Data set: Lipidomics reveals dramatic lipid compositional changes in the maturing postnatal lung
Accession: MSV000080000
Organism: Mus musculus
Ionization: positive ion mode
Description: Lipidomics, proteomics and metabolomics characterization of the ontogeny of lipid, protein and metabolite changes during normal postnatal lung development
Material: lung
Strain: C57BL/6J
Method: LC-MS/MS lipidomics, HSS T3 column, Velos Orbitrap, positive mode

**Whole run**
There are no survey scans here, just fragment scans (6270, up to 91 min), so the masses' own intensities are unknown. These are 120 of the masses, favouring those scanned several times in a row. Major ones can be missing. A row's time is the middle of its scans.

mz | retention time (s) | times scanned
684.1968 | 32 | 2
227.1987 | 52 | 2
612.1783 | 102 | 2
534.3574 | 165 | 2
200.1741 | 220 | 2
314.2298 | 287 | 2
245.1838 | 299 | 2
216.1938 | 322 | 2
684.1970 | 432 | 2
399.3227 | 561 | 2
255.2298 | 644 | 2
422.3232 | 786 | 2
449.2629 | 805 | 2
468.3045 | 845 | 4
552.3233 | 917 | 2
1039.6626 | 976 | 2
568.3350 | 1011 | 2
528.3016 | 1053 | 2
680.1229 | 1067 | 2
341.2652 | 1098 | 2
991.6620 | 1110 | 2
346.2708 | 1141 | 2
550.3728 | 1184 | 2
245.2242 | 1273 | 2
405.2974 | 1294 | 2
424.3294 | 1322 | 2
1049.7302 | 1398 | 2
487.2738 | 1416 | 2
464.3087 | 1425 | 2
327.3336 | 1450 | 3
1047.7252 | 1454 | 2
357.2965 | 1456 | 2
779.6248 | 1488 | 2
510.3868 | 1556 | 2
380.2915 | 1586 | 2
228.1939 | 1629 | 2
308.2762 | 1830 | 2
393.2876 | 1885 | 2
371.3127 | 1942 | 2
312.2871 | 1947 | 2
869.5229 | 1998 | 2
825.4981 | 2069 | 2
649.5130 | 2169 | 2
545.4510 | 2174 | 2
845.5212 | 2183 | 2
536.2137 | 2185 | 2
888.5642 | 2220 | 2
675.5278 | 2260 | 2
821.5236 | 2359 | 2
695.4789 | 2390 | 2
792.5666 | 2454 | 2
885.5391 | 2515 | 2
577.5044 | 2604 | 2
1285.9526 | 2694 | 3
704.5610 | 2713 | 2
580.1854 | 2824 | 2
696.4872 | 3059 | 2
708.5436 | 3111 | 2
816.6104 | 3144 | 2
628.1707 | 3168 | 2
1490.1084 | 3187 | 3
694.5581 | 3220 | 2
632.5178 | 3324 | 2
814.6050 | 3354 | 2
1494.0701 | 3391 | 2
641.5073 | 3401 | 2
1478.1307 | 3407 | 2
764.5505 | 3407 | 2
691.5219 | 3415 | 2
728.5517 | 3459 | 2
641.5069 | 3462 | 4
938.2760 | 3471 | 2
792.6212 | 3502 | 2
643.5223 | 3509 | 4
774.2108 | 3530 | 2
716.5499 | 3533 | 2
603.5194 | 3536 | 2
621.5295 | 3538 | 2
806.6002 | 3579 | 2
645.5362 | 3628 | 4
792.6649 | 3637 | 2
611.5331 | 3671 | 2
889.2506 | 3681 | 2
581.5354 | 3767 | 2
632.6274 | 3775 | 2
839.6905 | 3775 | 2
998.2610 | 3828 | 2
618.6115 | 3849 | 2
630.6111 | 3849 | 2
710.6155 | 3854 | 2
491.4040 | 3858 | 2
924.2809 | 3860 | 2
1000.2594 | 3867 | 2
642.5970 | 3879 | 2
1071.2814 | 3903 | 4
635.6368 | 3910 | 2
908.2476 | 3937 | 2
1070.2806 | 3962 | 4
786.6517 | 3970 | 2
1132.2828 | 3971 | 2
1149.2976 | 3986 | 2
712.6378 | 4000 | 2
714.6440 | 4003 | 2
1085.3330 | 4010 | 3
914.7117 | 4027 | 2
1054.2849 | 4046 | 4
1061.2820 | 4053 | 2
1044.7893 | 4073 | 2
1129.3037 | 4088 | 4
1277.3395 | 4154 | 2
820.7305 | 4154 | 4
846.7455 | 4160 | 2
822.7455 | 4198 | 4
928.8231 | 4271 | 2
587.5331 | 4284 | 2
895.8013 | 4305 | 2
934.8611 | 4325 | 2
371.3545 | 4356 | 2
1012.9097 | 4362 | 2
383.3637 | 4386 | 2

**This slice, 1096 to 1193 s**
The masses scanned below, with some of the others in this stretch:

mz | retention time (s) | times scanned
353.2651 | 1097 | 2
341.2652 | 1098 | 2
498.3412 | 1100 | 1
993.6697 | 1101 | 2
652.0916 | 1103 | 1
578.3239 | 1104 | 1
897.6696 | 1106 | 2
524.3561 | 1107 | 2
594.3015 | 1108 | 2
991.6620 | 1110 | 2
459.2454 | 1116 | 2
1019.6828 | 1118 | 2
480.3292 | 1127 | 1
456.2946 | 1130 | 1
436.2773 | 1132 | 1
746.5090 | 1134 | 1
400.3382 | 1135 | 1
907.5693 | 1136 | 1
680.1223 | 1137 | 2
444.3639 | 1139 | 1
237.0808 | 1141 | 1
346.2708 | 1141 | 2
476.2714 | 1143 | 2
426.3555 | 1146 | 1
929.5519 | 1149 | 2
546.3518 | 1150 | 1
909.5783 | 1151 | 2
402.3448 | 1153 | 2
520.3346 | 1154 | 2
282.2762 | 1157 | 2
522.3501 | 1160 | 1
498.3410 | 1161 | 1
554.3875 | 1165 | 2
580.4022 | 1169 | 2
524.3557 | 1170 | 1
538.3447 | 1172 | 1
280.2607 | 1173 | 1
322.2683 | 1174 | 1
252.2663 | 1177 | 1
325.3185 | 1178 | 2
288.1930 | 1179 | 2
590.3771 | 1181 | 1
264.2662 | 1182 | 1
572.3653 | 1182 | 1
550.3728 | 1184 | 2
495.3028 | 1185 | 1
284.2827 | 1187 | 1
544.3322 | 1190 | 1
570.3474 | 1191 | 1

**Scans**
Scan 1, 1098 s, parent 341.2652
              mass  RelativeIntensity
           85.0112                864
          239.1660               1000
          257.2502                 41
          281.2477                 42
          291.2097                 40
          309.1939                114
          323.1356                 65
The ion is C20H37O4+. A better scan would help confirm this.

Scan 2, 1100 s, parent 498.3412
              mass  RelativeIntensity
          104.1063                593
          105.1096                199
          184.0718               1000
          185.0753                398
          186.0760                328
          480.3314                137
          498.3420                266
Best ion formula, uncertain: C24H51NO7P+. What was isolated is the M+2 isotope of that ion. Estimated probability 0.74.

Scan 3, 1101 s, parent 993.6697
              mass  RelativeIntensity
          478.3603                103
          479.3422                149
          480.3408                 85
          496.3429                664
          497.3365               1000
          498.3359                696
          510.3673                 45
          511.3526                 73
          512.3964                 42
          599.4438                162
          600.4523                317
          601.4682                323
Best ion formula, uncertain: C48H101N2O14P2+. What was isolated is the M+2 isotope of that ion. Estimated probability 0.66.

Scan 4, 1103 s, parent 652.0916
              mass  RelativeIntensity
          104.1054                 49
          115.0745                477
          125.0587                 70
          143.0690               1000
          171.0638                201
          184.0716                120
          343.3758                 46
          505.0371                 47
By mass alone: 143.0690 C7H11O3+, 125.0587 C7H9O2+, 115.0745 C6H11O2+.

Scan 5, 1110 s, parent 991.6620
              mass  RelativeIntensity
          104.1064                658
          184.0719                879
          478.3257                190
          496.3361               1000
The ion is C48H101N2O14P2+. Estimated probability 0.99. Likely class: Glycerophospholipids.
Annotated peaks:
- 104.1064: C5H14NO+
- 184.0719: C5H15NO4P+
- 478.3257: C24H49NO6P+
- 496.3361: C24H51NO7P+

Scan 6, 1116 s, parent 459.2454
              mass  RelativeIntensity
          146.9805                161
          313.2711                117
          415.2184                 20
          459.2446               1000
[M+Na]+ of C21H41O7P; a weak lead is C=COP(=O)(O)OCC(O)COC(=O)CCCCCCCCCCCCCCC or something close to it. Estimated probability 0.51. Likely class: Glycerophospholipids.
Annotated peaks:
- 146.9805: C2H5NaO4P+
- 313.2711: C19H37O3+
- 415.2184: C19H37NaO6P+ loss of C2H4O
- 459.2446: C21H41NaO7P+ precursor
Ranked candidates for C21H41O7P [M+Na]+:
- 0.25 C=COP(=O)(O)OCC(O)COC(=O)CCCCCCCCCCCCCCC
- 0.10 CCCCCCCCCCCCCCCC(=O)OCC(O)COP1(=O)OCCO1 (in silico)
- 0.65 other

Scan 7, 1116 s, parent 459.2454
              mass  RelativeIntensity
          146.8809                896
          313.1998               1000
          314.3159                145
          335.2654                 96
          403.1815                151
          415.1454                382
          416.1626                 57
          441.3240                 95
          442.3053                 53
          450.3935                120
Best ion formula, uncertain: C21H41NaO7P+. A better scan would help confirm this.

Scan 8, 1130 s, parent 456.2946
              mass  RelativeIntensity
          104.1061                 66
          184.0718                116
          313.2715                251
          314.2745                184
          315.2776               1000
Precursor loses C2H8NO4P to 315.2776. By mass alone: 104.1061 C5H14NO+. Tentative formulas, best first: C24H43ClN3O3+, score 0.08.

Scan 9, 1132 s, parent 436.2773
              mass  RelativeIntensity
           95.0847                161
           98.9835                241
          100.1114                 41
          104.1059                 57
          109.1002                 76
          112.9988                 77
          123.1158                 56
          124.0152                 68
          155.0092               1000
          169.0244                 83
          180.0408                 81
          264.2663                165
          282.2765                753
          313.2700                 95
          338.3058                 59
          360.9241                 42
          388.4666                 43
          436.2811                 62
Tentatively the lipid LPE O-16:2 (C21H42NO6P, [M+H]+). Estimated probability 0.66.
Annotated peaks:
- 95.0847: C7H11+
- 98.9835: H4O4P+
- 100.1114: C6H14N+
- 104.1059: C5H14NO+
- 109.1002: C8H13+
- 112.9988: CH6O4P+
- 123.1158: C9H15+
- 124.0152: C2H7NO3P+
- 155.0092: C3H8O5P+
- 169.0244: C4H10O5P+
- 180.0408: C5H11NO4P+
- 264.2663: C18H34N+
- 282.2765: C18H36NO+
- 436.2811: C21H43NO6P+ precursor

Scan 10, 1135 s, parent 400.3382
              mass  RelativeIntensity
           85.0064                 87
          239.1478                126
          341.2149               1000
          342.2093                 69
The ion is C23H46NO4+. A better scan would help confirm this. Some main peaks are unassigned, so the spectrum may be mixed.

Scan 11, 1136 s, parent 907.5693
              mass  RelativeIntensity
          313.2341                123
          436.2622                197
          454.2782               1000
The ion is C42H89N2O14P2+. Estimated probability 1.00. Likely class: Carboxylic acids and derivatives.
Annotated peaks:
- 313.2341: C18H33O4+
- 454.2782: C24H40NO7+

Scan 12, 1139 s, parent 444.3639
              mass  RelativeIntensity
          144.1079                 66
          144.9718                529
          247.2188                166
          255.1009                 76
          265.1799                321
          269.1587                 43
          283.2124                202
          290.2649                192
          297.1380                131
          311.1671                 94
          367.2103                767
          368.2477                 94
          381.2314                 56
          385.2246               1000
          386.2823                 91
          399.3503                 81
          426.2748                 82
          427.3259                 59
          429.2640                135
Best ion formula, uncertain: C25H50NO5+. A better scan would help confirm this.

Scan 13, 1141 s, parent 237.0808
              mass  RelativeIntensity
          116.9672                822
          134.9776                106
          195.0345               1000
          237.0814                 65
Likely inorganic or metal-containing ion. Estimated probability 0.93.

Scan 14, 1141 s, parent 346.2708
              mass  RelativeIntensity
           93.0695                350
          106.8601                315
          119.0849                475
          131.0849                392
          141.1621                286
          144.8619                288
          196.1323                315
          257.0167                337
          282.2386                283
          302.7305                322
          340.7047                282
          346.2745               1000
C22H36NO2+; most likely C22H35NO2 as [M+H]+. No structure assigned.

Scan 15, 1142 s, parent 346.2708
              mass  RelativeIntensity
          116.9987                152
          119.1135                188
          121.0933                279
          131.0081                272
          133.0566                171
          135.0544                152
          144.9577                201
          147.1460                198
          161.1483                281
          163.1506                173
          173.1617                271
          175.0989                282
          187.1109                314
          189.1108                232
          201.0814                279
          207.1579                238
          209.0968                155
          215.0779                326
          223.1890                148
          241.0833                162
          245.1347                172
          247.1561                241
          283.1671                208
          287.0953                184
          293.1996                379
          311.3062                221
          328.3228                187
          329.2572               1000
Best ion formula, uncertain: C22H36NO2+. Some main peaks are unassigned, so the spectrum may be mixed.

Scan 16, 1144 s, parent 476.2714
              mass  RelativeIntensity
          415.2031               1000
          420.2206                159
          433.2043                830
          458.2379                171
The ion is C21H44NNaO7P+. A better scan would help confirm this. Some main peaks are unassigned, so the spectrum may be mixed.

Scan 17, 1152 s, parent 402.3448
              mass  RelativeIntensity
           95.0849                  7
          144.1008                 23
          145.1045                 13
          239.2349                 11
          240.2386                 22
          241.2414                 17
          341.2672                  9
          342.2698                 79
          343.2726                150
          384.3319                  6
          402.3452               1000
Precursor loses C3H9N to 343.2726. By mass alone: 144.1008 C7H14NO2+.

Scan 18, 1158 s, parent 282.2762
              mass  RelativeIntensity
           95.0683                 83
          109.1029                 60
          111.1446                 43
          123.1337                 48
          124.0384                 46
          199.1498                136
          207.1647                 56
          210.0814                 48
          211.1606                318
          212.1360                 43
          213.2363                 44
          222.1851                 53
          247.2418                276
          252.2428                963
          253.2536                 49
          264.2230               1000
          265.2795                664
Best ion formula, uncertain: C18H36NO+. Some main peaks are unassigned, so the spectrum may be mixed.

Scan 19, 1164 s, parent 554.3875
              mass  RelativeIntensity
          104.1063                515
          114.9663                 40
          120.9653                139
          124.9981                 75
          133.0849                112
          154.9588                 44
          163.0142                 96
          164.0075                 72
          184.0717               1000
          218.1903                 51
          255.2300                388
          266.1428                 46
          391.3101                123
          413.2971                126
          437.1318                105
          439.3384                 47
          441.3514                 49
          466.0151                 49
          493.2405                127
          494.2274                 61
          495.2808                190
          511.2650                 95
By mass alone: 133.0849 C6H13O3+, 104.1063 C5H14NO+. Often a marker: 104.1063 (choline); isomers are possible.

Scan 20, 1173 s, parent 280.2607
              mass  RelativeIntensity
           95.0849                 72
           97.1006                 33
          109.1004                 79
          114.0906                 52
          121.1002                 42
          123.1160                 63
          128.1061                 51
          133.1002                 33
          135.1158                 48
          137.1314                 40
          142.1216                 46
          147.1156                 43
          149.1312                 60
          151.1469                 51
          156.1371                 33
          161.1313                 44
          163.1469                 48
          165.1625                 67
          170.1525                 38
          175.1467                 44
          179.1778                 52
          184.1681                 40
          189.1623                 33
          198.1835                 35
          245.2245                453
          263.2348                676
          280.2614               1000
The ion is C18H34NO+. Estimated probability 1.00. Likely class: Fatty Acyls.
Annotated peaks:
- 95.0849: C7H11+
- 97.1006: C7H13+
- 109.1004: C8H13+
- 114.0906: C6H12NO+
- 121.1002: C9H13+
- 123.1160: C9H15+
- 128.1061: C7H14NO+
- 133.1002: C10H13+
- 135.1158: C10H15+
- 137.1314: C10H17+
- 142.1216: C8H16NO+
- 147.1156: C11H15+
- 149.1312: C11H17+
- 151.1469: C11H19+
- 156.1371: C9H18NO+
- 163.1469: C12H19+
- 165.1625: C12H21+
- 170.1525: C10H20NO+
- 179.1778: C13H23+
- 184.1681: C11H22NO+ loss of C7H12
- 198.1835: C12H24NO+ loss of C6H10
- 245.2245: C18H29+ loss of H2O + NH3
- 263.2348: C18H31O+ loss of NH3
- 280.2614: C18H34NO+ precursor

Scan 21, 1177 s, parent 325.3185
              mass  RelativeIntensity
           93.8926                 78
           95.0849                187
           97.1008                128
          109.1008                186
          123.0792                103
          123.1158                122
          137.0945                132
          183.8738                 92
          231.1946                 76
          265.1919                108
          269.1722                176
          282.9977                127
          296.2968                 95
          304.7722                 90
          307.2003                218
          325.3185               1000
The ion is C20H41N2O+. A better scan would help confirm this.

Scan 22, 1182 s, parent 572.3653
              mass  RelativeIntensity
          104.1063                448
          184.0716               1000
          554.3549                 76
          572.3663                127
Fragments are those of a lysophosphatidylcholine. Mass fits LPC 22:4, C30H54NO7P, as [M+H]+.
Annotated peaks:
- 104.1063: C5H14NO+
- 184.0716: C5H15NO4P+
- 554.3549: C30H53NO6P+ loss of H2O
- 572.3663: C30H55NO7P+ precursor

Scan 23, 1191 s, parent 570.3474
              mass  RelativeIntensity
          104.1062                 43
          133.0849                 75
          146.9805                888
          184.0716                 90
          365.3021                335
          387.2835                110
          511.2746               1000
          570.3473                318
C28H54NNaO7P+; most likely C28H54NO7P as [M+Na]+. No structure assigned. Estimated probability 0.95.
Annotated peaks:
- 104.1062: C5H14NO+
- 146.9805: C2H5NaO4P+
- 365.3021: C23H41O3+
- 387.2835: C23H40NaO3+
- 511.2746: C25H45NaO7P+ loss of C3H9N
- 570.3473: C28H54NNaO7P+ precursor

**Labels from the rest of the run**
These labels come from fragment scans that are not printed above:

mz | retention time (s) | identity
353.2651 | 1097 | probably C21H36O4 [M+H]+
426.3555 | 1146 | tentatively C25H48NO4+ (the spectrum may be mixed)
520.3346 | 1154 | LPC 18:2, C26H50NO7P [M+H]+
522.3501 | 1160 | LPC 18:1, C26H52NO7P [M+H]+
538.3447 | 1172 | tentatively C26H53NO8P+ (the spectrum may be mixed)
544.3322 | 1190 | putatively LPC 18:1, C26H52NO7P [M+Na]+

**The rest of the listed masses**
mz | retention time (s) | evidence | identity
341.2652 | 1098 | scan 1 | probably C20H37O4+
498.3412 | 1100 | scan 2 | perhaps an isotope peak of C24H51NO7P+
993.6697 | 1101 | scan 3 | perhaps an isotope peak of C48H101N2O14P2+
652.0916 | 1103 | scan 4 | unassigned
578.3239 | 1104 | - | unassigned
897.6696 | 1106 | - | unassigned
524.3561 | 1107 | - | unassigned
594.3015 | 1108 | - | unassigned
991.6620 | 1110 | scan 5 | C48H101N2O14P2+
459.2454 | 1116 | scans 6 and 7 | tentatively C=COP(=O)(O)OCC(O)COC(=O)CCCCCCCCCCCCCCC or an isomer, C21H41O7P [M+Na]+
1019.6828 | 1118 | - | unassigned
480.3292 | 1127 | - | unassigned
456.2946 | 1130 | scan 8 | unassigned
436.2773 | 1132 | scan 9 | tentatively LPE O-16:2, C21H42NO6P [M+H]+
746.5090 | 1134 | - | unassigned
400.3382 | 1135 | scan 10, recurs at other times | probably C23H46NO4+ (the spectrum may be mixed) (perhaps background, or a peak's tail)
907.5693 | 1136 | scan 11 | C42H89N2O14P2+
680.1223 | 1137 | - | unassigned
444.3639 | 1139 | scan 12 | tentatively C25H50NO5+
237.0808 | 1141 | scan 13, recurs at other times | probably an inorganic or metal-containing ion (perhaps background, or a peak's tail)
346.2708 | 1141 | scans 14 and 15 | probably C22H35NO2 [M+H]+
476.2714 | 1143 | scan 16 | probably C21H44NNaO7P+ (the spectrum may be mixed)
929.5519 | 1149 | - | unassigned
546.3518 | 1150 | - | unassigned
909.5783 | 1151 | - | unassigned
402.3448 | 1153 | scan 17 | unassigned
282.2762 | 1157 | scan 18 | tentatively C18H36NO+ (the spectrum may be mixed)
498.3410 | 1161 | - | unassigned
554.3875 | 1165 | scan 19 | unassigned
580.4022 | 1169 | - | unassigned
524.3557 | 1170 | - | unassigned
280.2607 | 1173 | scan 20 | C18H34NO+
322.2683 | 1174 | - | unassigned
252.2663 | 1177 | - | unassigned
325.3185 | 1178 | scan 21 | probably C20H41N2O+
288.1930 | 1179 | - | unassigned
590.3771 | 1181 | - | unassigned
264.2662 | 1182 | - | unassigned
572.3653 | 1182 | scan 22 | LPC 22:4, C30H54NO7P [M+H]+
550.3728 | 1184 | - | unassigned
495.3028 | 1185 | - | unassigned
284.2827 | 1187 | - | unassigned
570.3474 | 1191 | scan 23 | probably C28H54NO7P [M+Na]+